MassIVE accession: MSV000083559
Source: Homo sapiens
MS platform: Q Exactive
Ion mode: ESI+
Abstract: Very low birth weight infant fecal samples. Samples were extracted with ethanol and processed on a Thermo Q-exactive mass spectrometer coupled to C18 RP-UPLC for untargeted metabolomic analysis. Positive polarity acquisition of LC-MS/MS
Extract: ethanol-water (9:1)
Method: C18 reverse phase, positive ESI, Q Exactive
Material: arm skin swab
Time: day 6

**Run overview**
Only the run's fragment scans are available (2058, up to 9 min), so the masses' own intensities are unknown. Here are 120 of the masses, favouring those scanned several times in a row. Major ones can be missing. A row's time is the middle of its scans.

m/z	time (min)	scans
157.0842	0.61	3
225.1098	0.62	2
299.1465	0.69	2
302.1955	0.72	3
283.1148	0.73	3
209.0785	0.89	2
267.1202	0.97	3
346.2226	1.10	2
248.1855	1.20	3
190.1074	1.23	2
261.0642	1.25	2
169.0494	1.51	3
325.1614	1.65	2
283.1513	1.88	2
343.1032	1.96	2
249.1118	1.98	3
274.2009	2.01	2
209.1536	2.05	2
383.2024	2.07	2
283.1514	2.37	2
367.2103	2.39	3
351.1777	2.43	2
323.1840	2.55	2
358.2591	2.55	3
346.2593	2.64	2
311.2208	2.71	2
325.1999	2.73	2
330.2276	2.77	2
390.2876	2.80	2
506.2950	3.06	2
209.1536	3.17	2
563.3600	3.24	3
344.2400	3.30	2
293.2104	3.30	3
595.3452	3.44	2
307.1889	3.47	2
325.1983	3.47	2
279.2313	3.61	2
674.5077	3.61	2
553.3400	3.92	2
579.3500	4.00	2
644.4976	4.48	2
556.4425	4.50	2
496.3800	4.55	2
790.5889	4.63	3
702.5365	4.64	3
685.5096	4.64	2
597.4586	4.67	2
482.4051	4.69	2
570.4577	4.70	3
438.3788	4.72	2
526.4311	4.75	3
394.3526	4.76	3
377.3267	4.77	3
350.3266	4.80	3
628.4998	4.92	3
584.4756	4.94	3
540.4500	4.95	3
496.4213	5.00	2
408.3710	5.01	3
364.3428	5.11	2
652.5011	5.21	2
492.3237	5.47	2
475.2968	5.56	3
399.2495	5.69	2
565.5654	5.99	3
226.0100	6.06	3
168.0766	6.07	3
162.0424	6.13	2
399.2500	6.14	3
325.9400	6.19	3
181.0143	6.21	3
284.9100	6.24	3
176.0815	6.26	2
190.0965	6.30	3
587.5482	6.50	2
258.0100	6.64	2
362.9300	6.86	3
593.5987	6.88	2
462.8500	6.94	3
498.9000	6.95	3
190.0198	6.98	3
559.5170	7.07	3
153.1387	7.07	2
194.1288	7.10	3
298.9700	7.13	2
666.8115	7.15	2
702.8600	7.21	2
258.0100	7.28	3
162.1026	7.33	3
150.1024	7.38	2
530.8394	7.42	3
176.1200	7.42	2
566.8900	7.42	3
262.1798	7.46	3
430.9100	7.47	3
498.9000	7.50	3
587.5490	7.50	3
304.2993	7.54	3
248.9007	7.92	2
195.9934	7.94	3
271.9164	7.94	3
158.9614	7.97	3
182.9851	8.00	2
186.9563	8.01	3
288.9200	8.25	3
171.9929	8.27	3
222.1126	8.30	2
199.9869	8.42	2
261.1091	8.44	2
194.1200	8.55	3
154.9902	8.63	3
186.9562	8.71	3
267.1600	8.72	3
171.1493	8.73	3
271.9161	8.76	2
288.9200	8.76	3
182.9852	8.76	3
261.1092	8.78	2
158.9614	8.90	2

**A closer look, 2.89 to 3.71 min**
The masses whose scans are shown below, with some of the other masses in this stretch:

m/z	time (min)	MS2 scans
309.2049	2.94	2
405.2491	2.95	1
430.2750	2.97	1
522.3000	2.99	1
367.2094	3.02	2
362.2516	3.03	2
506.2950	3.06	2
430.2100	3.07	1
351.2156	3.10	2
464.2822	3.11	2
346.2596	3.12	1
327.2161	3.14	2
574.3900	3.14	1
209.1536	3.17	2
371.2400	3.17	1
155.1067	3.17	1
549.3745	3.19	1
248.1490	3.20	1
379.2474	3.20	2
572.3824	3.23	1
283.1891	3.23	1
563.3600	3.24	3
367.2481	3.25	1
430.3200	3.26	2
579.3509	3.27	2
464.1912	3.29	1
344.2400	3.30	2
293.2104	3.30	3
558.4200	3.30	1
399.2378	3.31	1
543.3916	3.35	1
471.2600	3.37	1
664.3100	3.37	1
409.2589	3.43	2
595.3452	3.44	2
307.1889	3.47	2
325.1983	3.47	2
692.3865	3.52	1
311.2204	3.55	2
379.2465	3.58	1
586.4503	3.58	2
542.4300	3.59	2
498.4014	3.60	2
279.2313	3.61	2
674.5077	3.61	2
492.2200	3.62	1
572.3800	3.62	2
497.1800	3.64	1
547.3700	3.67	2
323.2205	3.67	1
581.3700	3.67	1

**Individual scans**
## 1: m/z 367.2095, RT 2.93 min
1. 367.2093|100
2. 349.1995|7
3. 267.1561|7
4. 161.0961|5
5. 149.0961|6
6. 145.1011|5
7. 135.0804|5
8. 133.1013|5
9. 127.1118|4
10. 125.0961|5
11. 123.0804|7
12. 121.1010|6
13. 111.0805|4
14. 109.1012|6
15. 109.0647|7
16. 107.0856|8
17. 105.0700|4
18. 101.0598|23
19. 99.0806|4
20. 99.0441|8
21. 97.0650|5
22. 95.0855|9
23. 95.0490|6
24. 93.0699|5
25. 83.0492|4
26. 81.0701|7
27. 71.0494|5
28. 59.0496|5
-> Ion formula probably C20H31O6+.
Annotated peaks: 59.0496 C3H7O+ | 71.0494 C4H7O+ | 81.0701 C6H9+ | 83.0492 C5H7O+ | 93.0699 C7H9+ | 95.0490 C6H7O+ | 95.0855 C7H11+ | 97.0650 C6H9O+ | 99.0441 C5H7O2+ | 99.0806 C6H11O+ | 101.0598 C5H9O2+ | 105.0700 C8H9+ | 107.0856 C8H11+ | 109.0647 C7H9O+ | 109.1012 C8H13+ | 111.0805 C7H11O+ | 123.0804 C8H11O+ | 125.0961 C8H13O+ | 127.1118 C8H15O+ | 133.1013 C10H13+ | 135.0804 C9H11O+ | 145.1011 C11H13+ | 149.0961 C10H13O+ | 161.0961 C11H13O+ | 349.1995 C20H29O5+ (loss of H2O) | 367.2093 precursor

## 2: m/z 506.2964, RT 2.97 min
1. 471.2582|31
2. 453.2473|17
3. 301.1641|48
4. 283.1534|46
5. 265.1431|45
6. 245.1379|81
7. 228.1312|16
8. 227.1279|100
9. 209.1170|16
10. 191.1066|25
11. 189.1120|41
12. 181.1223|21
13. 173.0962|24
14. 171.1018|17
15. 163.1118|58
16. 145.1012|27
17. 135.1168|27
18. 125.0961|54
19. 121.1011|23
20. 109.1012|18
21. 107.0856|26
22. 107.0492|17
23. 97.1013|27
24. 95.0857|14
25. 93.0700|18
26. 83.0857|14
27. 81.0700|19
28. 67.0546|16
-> Ion formula probably C24H44NO10+.
Annotated peaks: 67.0546 C5H7+ | 81.0700 C6H9+ | 83.0857 C6H11+ | 93.0700 C7H9+ | 95.0857 C7H11+ | 97.1013 C7H13+ | 107.0492 C7H7O+ | 107.0856 C8H11+ | 109.1012 C8H13+ | 125.0961 C8H13O+ | 135.1168 C10H15+ | 145.1012 C11H13+ | 163.1118 C11H15O+ | 171.1018 C9H15O3+ | 173.0962 C12H13O+ | 181.1223 C11H17O2+ | 189.1120 C9H17O4+ | 191.1066 C12H15O2+ | 209.1170 C12H17O3+ | 227.1279 C12H19O4+ | 245.1379 C12H21O5+ | 265.1431 C15H21O4+ | 283.1534 C15H23O5+ | 301.1641 C15H25O6+ | 453.2473 C24H37O8+ (loss of 2 H2O + NH3) | 471.2582 C24H39O9+ (loss of H2O + NH3)

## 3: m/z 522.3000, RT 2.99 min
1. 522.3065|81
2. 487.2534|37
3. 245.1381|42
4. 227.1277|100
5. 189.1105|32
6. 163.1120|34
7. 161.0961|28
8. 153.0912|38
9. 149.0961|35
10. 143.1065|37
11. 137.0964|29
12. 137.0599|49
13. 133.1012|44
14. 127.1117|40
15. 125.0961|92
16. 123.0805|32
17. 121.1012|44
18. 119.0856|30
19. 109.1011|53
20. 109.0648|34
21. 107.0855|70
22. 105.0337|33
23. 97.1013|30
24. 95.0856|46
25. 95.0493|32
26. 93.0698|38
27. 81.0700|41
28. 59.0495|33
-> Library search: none. No formula scored well. By mass alone: 163.1120 C11H15O+, 137.0964 C9H13O+, 133.1012 C10H13+, 119.0856 C9H11+, 109.1011 C8H13+, 107.0855 C8H11+, 97.1013 C7H13+, 95.0856 C7H11+, 93.0698 C7H9+, 81.0700 C6H9+, 59.0495 C3H7O+.

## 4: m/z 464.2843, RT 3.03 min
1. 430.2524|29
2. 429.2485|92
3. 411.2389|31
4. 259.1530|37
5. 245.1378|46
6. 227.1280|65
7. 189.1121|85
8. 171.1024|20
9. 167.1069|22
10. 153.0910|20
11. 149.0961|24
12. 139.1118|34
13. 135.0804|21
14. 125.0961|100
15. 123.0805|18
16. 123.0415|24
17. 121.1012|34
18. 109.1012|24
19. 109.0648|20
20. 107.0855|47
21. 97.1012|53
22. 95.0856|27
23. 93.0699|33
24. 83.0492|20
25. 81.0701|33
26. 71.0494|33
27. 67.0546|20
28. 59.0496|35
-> Ion formula probably C22H42NO9+.
Annotated peaks: 59.0496 C3H7O+ | 67.0546 C5H7+ | 71.0494 C4H7O+ | 81.0701 C6H9+ | 83.0492 C5H7O+ | 93.0699 C7H9+ | 95.0856 C7H11+ | 97.1012 C7H13+ | 107.0855 C8H11+ | 109.0648 C7H9O+ | 109.1012 C8H13+ | 123.0805 C8H11O+ | 125.0961 C8H13O+ | 135.0804 C9H11O+ | 139.1118 C9H15O+ | 149.0961 C10H13O+ | 153.0910 C9H13O2+ | 167.1069 C10H15O2+ | 171.1024 C9H15O3+ | 189.1121 C9H17O4+ | 227.1280 C12H19O4+ | 245.1378 C12H21O5+ | 259.1530 C13H23O5+ | 411.2389 C22H35O7+ (loss of 2 H2O + NH3) | 429.2485 C22H37O8+ (loss of H2O + NH3)

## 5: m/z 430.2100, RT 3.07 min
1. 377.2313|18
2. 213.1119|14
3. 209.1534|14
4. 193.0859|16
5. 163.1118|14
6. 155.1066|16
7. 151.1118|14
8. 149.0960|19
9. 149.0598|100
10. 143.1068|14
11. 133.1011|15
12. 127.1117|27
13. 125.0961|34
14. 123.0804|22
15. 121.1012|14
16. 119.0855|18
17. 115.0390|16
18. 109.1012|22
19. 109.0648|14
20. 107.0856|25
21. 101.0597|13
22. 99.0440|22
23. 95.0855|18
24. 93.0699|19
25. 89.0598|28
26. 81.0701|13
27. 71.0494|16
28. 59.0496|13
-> Ion C20H32NO9+, likely [M+NH4]+ of C20H28O9; structure open.
Annotated peaks: 59.0496 C3H7O+ | 71.0494 C4H7O+ | 81.0701 C6H9+ | 89.0598 C4H9O2+ | 93.0699 C7H9+ | 95.0855 C7H11+ | 99.0440 C5H7O2+ | 101.0597 C5H9O2+ | 107.0856 C8H11+ | 109.0648 C7H9O+ | 109.1012 C8H13+ | 115.0390 C5H7O3+ | 119.0855 C9H11+ | 123.0804 C8H11O+ | 125.0961 C8H13O+ | 127.1117 C8H15O+ | 133.1011 C10H13+ | 143.1068 C8H15O2+ | 149.0598 C9H9O2+ | 149.0960 C10H13O+ | 151.1118 C10H15O+ | 155.1066 C9H15O2+ | 163.1118 C11H15O+ | 193.0859 C11H13O3+ | 209.1534 C13H21O2+ | 213.1119 C11H17O4+
Structure candidates for C20H28O9 [M+NH4]+, most likely first: O=C(CCCC(=O)OCCOCCOC(=O)c1ccccc1)OCCOCCO (in silico) 13% | other 87%

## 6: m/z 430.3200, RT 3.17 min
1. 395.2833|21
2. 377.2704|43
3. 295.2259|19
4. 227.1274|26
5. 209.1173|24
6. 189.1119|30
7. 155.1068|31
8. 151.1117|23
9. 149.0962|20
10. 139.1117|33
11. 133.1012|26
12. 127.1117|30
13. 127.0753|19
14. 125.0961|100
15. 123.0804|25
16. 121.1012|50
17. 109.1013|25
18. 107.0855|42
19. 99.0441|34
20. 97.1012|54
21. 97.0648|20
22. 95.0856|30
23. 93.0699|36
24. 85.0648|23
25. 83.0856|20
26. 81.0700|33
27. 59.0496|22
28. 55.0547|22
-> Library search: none. No formula scored well. Losses from the precursor: H2O + NH3 to 395.2833. By mass alone: 133.1012 C10H13+, 109.1013 C8H13+, 107.0855 C8H11+, 97.1012 C7H13+, 95.0856 C7H11+, 93.0699 C7H9+, 83.0856 C6H11+, 81.0700 C6H9+, 59.0496 C3H7O+, 55.0547 C4H7+.

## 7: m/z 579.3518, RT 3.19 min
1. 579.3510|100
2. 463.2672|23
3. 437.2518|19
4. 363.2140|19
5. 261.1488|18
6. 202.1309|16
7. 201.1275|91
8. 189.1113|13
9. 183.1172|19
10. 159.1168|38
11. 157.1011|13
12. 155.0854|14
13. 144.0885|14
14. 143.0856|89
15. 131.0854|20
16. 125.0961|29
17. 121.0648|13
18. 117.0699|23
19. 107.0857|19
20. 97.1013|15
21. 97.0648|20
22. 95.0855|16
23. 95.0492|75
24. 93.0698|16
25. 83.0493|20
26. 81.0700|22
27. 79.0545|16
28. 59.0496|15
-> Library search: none. Tentative formulas, best first: C32H51O9+, score 0.56. Assuming C32H51O9+: fragment formulas: 463.2672 C26H39O7+, 437.2518 C24H37O7+, 261.1488 C16H21O3+, 201.1275 C14H17O+, 189.1113 C9H17O4+, 183.1172 C14H15+, 159.1168 C12H15+, 157.1011 C12H13+, 155.0854 C12H11+, 143.0856 C11H11+, 131.0854 C10H11+, 125.0961 C8H13O+, 121.0648 C8H9O+, 117.0699 C9H9+, 107.0857 C8H11+, 97.1013 C7H13+, 97.0648 C6H9O+, 95.0855 C7H11+, 95.0492 C6H7O+, 93.0698 C7H9+, 83.0493 C5H7O+, 81.0700 C6H9+, 79.0545 C6H7+, 59.0496 C3H7O+.

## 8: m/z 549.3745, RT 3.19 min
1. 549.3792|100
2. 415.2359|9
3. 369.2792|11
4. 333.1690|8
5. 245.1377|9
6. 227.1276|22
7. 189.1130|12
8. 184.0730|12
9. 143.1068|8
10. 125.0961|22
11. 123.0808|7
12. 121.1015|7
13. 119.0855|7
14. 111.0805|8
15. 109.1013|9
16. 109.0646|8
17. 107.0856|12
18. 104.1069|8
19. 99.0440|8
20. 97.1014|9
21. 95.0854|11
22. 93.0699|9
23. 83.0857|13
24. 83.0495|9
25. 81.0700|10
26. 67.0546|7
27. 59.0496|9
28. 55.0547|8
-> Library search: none. Tentative formulas, best first: C27H53N2O9+, score 0.24. By mass alone: 123.0808 C8H11O+, 119.0855 C9H11+, 109.1013 C8H13+, 107.0856 C8H11+, 104.1069 C5H14NO+, 97.1014 C7H13+, 95.0854 C7H11+, 93.0699 C7H9+, 83.0857 C6H11+, 83.0495 C5H7O+, 81.0700 C6H9+, 67.0546 C5H7+, 59.0496 C3H7O+, 55.0547 C4H7+. Often a marker: 104.1069 (choline); isomers are possible.

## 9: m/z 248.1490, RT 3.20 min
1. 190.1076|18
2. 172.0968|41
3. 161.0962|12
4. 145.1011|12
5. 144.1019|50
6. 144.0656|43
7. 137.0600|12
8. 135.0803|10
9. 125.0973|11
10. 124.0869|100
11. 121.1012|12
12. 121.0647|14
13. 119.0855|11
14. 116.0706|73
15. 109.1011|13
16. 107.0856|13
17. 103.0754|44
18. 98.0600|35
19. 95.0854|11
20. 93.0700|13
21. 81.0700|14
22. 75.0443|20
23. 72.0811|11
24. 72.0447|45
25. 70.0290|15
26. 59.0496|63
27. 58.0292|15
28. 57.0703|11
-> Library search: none. No formula scored well. By mass alone: 144.0656 C6H10NO3+, 116.0706 C5H10NO2+, 109.1011 C8H13+, 95.0854 C7H11+, 81.0700 C6H9+, 75.0443 C3H7O2+, 72.0811 C4H10N+, 72.0447 C3H6NO+, 70.0290 C3H4NO+, 59.0496 C3H7O+, 58.0292 C2H4NO+, 57.0703 C4H9+.

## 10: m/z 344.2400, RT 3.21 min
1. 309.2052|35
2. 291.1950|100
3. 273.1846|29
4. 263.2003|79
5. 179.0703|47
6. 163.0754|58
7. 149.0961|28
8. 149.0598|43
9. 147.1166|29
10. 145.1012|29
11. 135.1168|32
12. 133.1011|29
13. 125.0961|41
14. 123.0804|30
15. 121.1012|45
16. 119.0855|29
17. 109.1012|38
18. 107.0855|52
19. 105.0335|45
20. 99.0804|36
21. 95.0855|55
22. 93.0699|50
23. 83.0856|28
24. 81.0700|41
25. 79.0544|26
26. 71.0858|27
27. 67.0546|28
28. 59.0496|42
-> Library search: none. No formula scored well. By mass alone: 147.1166 C11H15+, 145.1012 C11H13+, 135.1168 C10H15+, 133.1011 C10H13+, 119.0855 C9H11+, 109.1012 C8H13+, 107.0855 C8H11+, 95.0855 C7H11+, 93.0699 C7H9+, 83.0856 C6H11+, 81.0700 C6H9+, 79.0544 C6H7+, 71.0858 C5H11+, 67.0546 C5H7+, 59.0496 C3H7O+.

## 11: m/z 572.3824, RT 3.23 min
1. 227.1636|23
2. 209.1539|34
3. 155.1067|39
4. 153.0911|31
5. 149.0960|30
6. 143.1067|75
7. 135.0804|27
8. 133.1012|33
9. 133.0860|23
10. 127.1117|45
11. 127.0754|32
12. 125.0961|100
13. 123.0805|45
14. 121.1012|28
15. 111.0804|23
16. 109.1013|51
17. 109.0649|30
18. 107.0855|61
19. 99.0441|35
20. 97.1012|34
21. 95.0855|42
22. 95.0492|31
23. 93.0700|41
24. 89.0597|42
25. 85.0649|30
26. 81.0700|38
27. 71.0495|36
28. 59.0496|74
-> Ion formula probably C30H54NO9+. The call may need more than this one scan.
Annotated peaks: 59.0496 C3H7O+ | 71.0495 C4H7O+ | 81.0700 C6H9+ | 85.0649 C5H9O+ | 89.0597 C4H9O2+ | 93.0700 C7H9+ | 95.0492 C6H7O+ | 95.0855 C7H11+ | 97.1012 C7H13+ | 99.0441 C5H7O2+ | 107.0855 C8H11+ | 109.0649 C7H9O+ | 109.1013 C8H13+ | 111.0804 C7H11O+ | 123.0805 C8H11O+ | 125.0961 C8H13O+ | 127.0754 C7H11O2+ | 127.1117 C8H15O+ | 133.0860 C6H13O3+ | 133.1012 C10H13+ | 135.0804 C9H11O+ | 143.1067 C8H15O2+ | 149.0960 C10H13O+ | 153.0911 C9H13O2+ | 155.1067 C9H15O2+ | 209.1539 C13H21O2+ | 227.1636 C13H23O3+

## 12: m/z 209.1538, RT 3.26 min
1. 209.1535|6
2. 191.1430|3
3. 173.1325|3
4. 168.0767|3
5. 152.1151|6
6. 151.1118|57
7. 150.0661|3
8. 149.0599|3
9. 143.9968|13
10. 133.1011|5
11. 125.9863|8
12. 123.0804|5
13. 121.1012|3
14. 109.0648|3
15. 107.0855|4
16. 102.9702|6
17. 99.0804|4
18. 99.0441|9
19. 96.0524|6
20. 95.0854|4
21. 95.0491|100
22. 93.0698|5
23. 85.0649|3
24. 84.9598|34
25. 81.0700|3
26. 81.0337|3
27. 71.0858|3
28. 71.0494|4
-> Ion C13H21O2+, likely [M+H]+ of C13H20O2; structure open.
Annotated peaks: 71.0494 C4H7O+ | 93.0698 C7H9+ | 95.0491 C6H7O+ | 99.0441 C5H7O2+ | 107.0855 C8H11+ | 123.0804 C8H11O+ (loss of C5H10O) | 133.1011 C10H13+ (loss of C3H8O2) | 151.1118 C10H15O+ (loss of C3H6O) | 209.1535 precursor

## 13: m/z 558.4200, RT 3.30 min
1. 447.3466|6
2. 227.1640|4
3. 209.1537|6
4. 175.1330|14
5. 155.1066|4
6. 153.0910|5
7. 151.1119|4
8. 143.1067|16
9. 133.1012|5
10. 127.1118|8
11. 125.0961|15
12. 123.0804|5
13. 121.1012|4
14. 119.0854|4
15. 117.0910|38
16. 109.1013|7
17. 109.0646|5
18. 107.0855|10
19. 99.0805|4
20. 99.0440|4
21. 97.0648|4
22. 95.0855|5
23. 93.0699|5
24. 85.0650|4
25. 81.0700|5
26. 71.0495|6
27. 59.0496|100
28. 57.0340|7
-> PPG (9), CC(O)COC(C)COC(C)COC(C)COC(C)COC(C)COC(C)COC(C)COC(C)CO; C27H56O10, [M+NH4]+. No standard was run.
Annotated peaks: 57.0340 C3H5O+ | 59.0496 C3H7O+ | 71.0495 C4H7O+ | 81.0700 C6H9+ | 85.0650 C5H9O+ | 93.0699 C7H9+ | 95.0855 C7H11+ | 99.0440 C5H7O2+ | 99.0805 C6H11O+ | 107.0855 C8H11+ | 109.0646 C7H9O+ | 109.1013 C8H13+ | 117.0910 C6H13O2+ | 123.0804 C8H11O+ | 125.0961 C8H13O+ | 127.1118 C8H15O+ | 133.1012 C10H13+ | 143.1067 C8H15O2+ | 153.0910 C9H13O2+ | 155.1066 C9H15O2+ | 175.1330 C9H19O3+ | 209.1537 C13H21O2+ | 227.1640 C13H23O3+
Structure candidates for C27H56O10 [M+NH4]+, most likely first: PPG (9), CC(O)COC(C)COC(C)COC(C)COC(C)COC(C)COC(C)COC(C)COC(C)CO 91% | other 9%

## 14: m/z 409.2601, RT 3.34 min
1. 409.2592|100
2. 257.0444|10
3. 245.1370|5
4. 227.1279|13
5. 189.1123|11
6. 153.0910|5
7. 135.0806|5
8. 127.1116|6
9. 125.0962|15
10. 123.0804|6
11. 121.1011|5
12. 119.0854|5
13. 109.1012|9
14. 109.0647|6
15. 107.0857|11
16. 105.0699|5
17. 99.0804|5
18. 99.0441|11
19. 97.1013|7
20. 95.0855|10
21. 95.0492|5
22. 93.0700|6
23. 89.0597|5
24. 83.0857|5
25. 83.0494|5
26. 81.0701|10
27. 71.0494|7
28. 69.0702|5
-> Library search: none. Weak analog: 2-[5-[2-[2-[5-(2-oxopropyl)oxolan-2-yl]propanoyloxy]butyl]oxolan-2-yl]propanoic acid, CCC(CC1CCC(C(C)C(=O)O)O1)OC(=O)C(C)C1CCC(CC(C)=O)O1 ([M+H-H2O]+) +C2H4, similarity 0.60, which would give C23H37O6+. Tentative formulas, best first: C23H37O6+, score 0.19. By mass alone: 119.0854 C9H11+, 109.1012 C8H13+, 107.0857 C8H11+, 105.0699 C8H9+, 97.1013 C7H13+, 95.0855 C7H11+, 93.0700 C7H9+, 89.0597 C4H9O2+, 83.0857 C6H11+, 83.0494 C5H7O+, 81.0701 C6H9+, 71.0494 C4H7O+, 69.0702 C5H9+. Often a marker: 89.0597 (polyethylene glycol unit); isomers are possible.

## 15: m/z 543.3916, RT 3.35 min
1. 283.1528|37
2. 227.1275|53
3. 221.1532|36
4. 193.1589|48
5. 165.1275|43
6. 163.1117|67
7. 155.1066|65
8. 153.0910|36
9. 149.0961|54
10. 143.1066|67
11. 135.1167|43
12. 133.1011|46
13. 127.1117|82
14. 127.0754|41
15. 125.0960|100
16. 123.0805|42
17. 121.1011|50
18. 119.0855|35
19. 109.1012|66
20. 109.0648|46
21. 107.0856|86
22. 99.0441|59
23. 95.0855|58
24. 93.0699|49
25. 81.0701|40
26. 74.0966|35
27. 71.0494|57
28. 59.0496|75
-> Ion formula probably C30H55O8+.
Annotated peaks: 59.0496 C3H7O+ | 71.0494 C4H7O+ | 81.0701 C6H9+ | 93.0699 C7H9+ | 95.0855 C7H11+ | 99.0441 C5H7O2+ | 107.0856 C8H11+ | 109.0648 C7H9O+ | 109.1012 C8H13+ | 119.0855 C9H11+ | 123.0805 C8H11O+ | 125.0960 C8H13O+ | 127.0754 C7H11O2+ | 127.1117 C8H15O+ | 133.1011 C10H13+ | 135.1167 C10H15+ | 143.1066 C8H15O2+ | 149.0961 C10H13O+ | 153.0910 C9H13O2+ | 155.1066 C9H15O2+ | 163.1117 C11H15O+ | 165.1275 C11H17O+ | 193.1589 C13H21O+ | 221.1532 C14H21O2+ | 227.1275 C12H19O4+ | 283.1528 C15H23O5+
Structure candidates for C30H54O8 [M+H]+, most likely first: CC(C)(O)C1CCC(C)(C2CCC(C)(C(O)CCC(O)C3(C)CCC(C4(C)CCC(C(C)(C)O)O4)O3)O2)O1 7% | CC(C)(O)C1CCC(C)(C(O)CCC(C)(O)C2CCC3OC(C4(C)CCC(C(C)(C)O)O4)CCC3(C)O2)O1 (in silico) 7% | other 86%

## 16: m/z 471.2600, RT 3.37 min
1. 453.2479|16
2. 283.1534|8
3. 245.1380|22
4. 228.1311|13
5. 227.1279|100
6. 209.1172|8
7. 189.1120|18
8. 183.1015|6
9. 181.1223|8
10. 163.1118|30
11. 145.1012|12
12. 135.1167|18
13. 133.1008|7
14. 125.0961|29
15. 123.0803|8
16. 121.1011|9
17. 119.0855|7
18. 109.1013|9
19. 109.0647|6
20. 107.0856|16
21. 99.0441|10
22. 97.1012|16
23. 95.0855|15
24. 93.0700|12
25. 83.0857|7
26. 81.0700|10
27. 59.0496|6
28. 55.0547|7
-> Ion C24H39O9+, likely [M+H]+ of C24H38O9; structure open.
Annotated peaks: 55.0547 C4H7+ | 59.0496 C3H7O+ | 81.0700 C6H9+ | 83.0857 C6H11+ | 93.0700 C7H9+ | 95.0855 C7H11+ | 97.1012 C7H13+ | 99.0441 C5H7O2+ | 107.0856 C8H11+ | 109.0647 C7H9O+ | 109.1013 C8H13+ | 119.0855 C9H11+ | 123.0803 C8H11O+ | 125.0961 C8H13O+ | 133.1008 C10H13+ | 135.1167 C10H15+ | 145.1012 C11H13+ | 163.1118 C11H15O+ | 181.1223 C11H17O2+ | 183.1015 C10H15O3+ | 189.1120 C9H17O4+ | 209.1172 C12H17O3+ | 227.1279 C12H19O4+ | 245.1380 C12H21O5+ | 283.1534 C15H23O5+ | 453.2479 C24H37O8+ (loss of H2O)

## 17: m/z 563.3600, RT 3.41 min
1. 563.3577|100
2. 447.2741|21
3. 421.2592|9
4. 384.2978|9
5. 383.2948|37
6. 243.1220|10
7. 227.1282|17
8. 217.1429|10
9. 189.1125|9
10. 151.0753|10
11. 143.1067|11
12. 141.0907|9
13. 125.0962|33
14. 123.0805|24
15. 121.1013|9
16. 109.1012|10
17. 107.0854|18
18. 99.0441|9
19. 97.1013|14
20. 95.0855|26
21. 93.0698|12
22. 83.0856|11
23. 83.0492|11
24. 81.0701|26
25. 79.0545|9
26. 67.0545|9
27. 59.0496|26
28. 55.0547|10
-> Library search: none. Tentative formulas, best first: C32H51O8+, score 0.14. Losses from the precursor: C6H12O6 to 383.2948. By mass alone: 109.1012 C8H13+, 107.0854 C8H11+, 97.1013 C7H13+, 95.0855 C7H11+, 93.0698 C7H9+, 83.0856 C6H11+, 81.0701 C6H9+, 79.0545 C6H7+, 67.0545 C5H7+, 59.0496 C3H7O+, 55.0547 C4H7+.

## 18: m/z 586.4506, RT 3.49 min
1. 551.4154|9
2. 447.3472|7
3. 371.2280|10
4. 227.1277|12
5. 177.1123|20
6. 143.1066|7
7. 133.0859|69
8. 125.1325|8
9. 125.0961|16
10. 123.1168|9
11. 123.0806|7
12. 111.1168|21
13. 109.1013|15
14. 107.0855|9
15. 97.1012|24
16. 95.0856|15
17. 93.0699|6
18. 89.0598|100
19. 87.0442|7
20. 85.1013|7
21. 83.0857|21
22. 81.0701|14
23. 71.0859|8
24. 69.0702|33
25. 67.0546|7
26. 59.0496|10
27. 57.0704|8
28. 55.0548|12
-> Ion C29H64NO10+, likely [M+NH4]+ of C29H60O10; structure open.
Annotated peaks: 55.0548 C4H7+ | 57.0704 C4H9+ | 59.0496 C3H7O+ | 67.0546 C5H7+ | 69.0702 C5H9+ | 71.0859 C5H11+ | 81.0701 C6H9+ | 83.0857 C6H11+ | 85.1013 C6H13+ | 87.0442 C4H7O2+ | 89.0598 C4H9O2+ | 93.0699 C7H9+ | 95.0856 C7H11+ | 97.1012 C7H13+ | 107.0855 C8H11+ | 109.1013 C8H13+ | 111.1168 C8H15+ | 123.0806 C8H11O+ | 123.1168 C9H15+ | 125.0961 C8H13O+ | 125.1325 C9H17+ | 133.0859 C6H13O3+ | 143.1066 C8H15O2+ | 177.1123 C8H17O4+ | 227.1277 C12H19O4+ | 371.2280 C16H35O9+ | 551.4154 C29H59O9+ (loss of H2O + NH3)
Structure candidates for C29H60O10 [M+NH4]+, most likely first: CCCCCCCCCCCC(O)COCCOCCOCCOCCOCCOCCOCCOCCO (in silico) 11% | CCCCCCCCCCCOCCOCCOCCOCCOCCOCCOCCOCCOCCO 5% | other 84%

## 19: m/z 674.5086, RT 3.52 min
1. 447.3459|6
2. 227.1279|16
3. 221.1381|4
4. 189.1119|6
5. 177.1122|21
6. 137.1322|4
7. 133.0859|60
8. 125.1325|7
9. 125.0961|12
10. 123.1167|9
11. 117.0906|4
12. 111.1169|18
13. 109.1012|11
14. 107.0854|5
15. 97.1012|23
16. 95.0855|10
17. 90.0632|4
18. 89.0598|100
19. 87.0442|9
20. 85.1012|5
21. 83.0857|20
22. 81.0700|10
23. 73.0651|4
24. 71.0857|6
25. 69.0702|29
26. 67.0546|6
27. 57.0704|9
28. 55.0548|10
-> [M+NH4]+ of C33H68O12; a weak lead is CCCCCCCCCCCOCCOCCOCCOCCOCCOCCOCCOCCOCCOCCOCCO or something close to it.
Annotated peaks: 55.0548 C4H7+ | 57.0704 C4H9+ | 67.0546 C5H7+ | 69.0702 C5H9+ | 71.0857 C5H11+ | 73.0651 C4H9O+ | 81.0700 C6H9+ | 83.0857 C6H11+ | 85.1012 C6H13+ | 87.0442 C4H7O2+ | 89.0598 C4H9O2+ | 95.0855 C7H11+ | 97.1012 C7H13+ | 107.0854 C8H11+ | 109.1012 C8H13+ | 111.1169 C8H15+ | 123.1167 C9H15+ | 125.0961 C8H13O+ | 125.1325 C9H17+ | 133.0859 C6H13O3+ | 137.1322 C10H17+ | 177.1122 C8H17O4+ | 189.1119 C9H17O4+ | 227.1279 C12H19O4+

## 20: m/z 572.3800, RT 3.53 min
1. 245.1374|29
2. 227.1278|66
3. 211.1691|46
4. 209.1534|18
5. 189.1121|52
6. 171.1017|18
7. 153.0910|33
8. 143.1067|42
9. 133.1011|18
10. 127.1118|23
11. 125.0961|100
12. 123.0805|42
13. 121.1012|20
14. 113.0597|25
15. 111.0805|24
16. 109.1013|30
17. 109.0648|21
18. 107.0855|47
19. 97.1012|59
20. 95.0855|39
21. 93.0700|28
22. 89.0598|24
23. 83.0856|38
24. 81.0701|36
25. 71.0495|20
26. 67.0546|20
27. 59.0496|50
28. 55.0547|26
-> Ion C30H54NO9+, likely [M+NH4]+ of C30H50O9; structure open. This scan alone may not settle the call.
Annotated peaks: 55.0547 C4H7+ | 59.0496 C3H7O+ | 67.0546 C5H7+ | 71.0495 C4H7O+ | 81.0701 C6H9+ | 83.0856 C6H11+ | 89.0598 C4H9O2+ | 93.0700 C7H9+ | 95.0855 C7H11+ | 97.1012 C7H13+ | 107.0855 C8H11+ | 109.0648 C7H9O+ | 109.1013 C8H13+ | 111.0805 C7H11O+ | 113.0597 C6H9O2+ | 123.0805 C8H11O+ | 125.0961 C8H13O+ | 127.1118 C8H15O+ | 133.1011 C10H13+ | 143.1067 C8H15O2+ | 153.0910 C9H13O2+ | 171.1017 C9H15O3+ | 189.1121 C9H17O4+ | 209.1534 C13H21O2+ | 211.1691 C13H23O2+ | 227.1278 C12H19O4+ | 245.1374 C12H21O5+

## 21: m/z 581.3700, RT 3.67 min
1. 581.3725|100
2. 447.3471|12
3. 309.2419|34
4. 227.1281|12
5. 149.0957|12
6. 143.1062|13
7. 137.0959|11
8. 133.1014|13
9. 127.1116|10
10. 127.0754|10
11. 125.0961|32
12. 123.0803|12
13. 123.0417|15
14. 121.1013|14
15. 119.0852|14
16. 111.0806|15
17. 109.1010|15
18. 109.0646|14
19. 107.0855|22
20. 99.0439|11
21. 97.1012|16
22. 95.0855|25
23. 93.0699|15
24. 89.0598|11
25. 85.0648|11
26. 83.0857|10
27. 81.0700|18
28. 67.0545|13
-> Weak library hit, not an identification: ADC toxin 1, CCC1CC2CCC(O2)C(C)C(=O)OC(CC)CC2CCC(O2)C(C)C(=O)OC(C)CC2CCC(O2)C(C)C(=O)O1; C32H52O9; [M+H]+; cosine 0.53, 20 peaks. Tentative formulas, best first: C32H53O9+, score 0.26. By mass alone: 133.1014 C10H13+, 119.0852 C9H11+, 109.1010 C8H13+, 107.0855 C8H11+, 97.1012 C7H13+, 95.0855 C7H11+, 93.0699 C7H9+, 89.0598 C4H9O2+, 83.0857 C6H11+, 81.0700 C6H9+, 67.0545 C5H7+. Often a marker: 89.0598 (polyethylene glycol unit); isomers are possible.

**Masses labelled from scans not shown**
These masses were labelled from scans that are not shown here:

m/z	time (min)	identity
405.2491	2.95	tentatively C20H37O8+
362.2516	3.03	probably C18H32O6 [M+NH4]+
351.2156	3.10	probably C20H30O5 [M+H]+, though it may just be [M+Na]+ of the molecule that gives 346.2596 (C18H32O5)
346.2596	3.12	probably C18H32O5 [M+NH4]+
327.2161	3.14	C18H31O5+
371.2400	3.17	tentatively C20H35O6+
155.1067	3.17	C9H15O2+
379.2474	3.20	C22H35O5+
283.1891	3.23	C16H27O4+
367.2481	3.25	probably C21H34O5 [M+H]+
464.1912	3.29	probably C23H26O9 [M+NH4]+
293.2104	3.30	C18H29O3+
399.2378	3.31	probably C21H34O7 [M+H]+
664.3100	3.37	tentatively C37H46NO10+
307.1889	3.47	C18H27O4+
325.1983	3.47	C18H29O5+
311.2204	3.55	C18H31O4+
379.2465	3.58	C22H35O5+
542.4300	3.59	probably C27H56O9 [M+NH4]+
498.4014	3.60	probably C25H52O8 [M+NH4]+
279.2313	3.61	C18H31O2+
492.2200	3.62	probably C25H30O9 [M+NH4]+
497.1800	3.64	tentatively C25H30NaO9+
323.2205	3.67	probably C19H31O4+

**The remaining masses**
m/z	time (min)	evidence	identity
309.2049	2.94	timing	probably [M+H-2H2O]+ of the molecule that gives 362.2516 (C18H32O6)
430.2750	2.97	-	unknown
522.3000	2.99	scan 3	unknown
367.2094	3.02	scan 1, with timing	tentatively C20H31O6+, though it may just be [M+Na]+ of the molecule that gives 362.2516 (C18H32O6)
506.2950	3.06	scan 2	tentatively C24H44NO10+
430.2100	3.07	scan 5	probably C20H28O9 [M+NH4]+
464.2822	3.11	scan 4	tentatively C22H42NO9+
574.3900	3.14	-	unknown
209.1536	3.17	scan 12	probably C13H20O2 [M+H]+
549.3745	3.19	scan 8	unknown
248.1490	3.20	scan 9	unknown
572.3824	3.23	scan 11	tentatively C30H54NO9+
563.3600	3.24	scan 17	unknown
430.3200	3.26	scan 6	unknown
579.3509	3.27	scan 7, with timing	probably [M+K]+ of the molecule that gives 558.4200 (PPG (9)), usually a lab contaminant
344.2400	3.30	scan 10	unknown
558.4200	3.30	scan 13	PPG (9), C27H56O10 [M+NH4]+, usually a lab contaminant
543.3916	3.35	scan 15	tentatively C30H55O8+
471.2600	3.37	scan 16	probably C24H38O9 [M+H]+
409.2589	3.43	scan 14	unknown
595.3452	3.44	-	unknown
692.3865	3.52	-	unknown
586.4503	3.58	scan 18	probably C29H60O10 [M+NH4]+, in a PEG-type series, so probably a contaminant
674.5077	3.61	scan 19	tentatively CCCCCCCCCCCOCCOCCOCCOCCOCCOCCOCCOCCOCCOCCOCCO or an isomer, C33H68O12 [M+NH4]+, usually a lab contaminant
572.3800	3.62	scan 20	probably C30H50O9 [M+NH4]+
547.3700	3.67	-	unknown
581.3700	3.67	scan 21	unknown

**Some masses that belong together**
- At 3.03 min, 2 masses probably come from one molecule, C18H32O6: 362.2516 [M+NH4]+ and 309.2049 [M+H-2H2O]+.
- At 3.30 min, 2 masses probably come from one molecule, PPG (9) (C27H56O10), usually a lab contaminant: 558.4200 [M+NH4]+ and 579.3509 [M+K]+.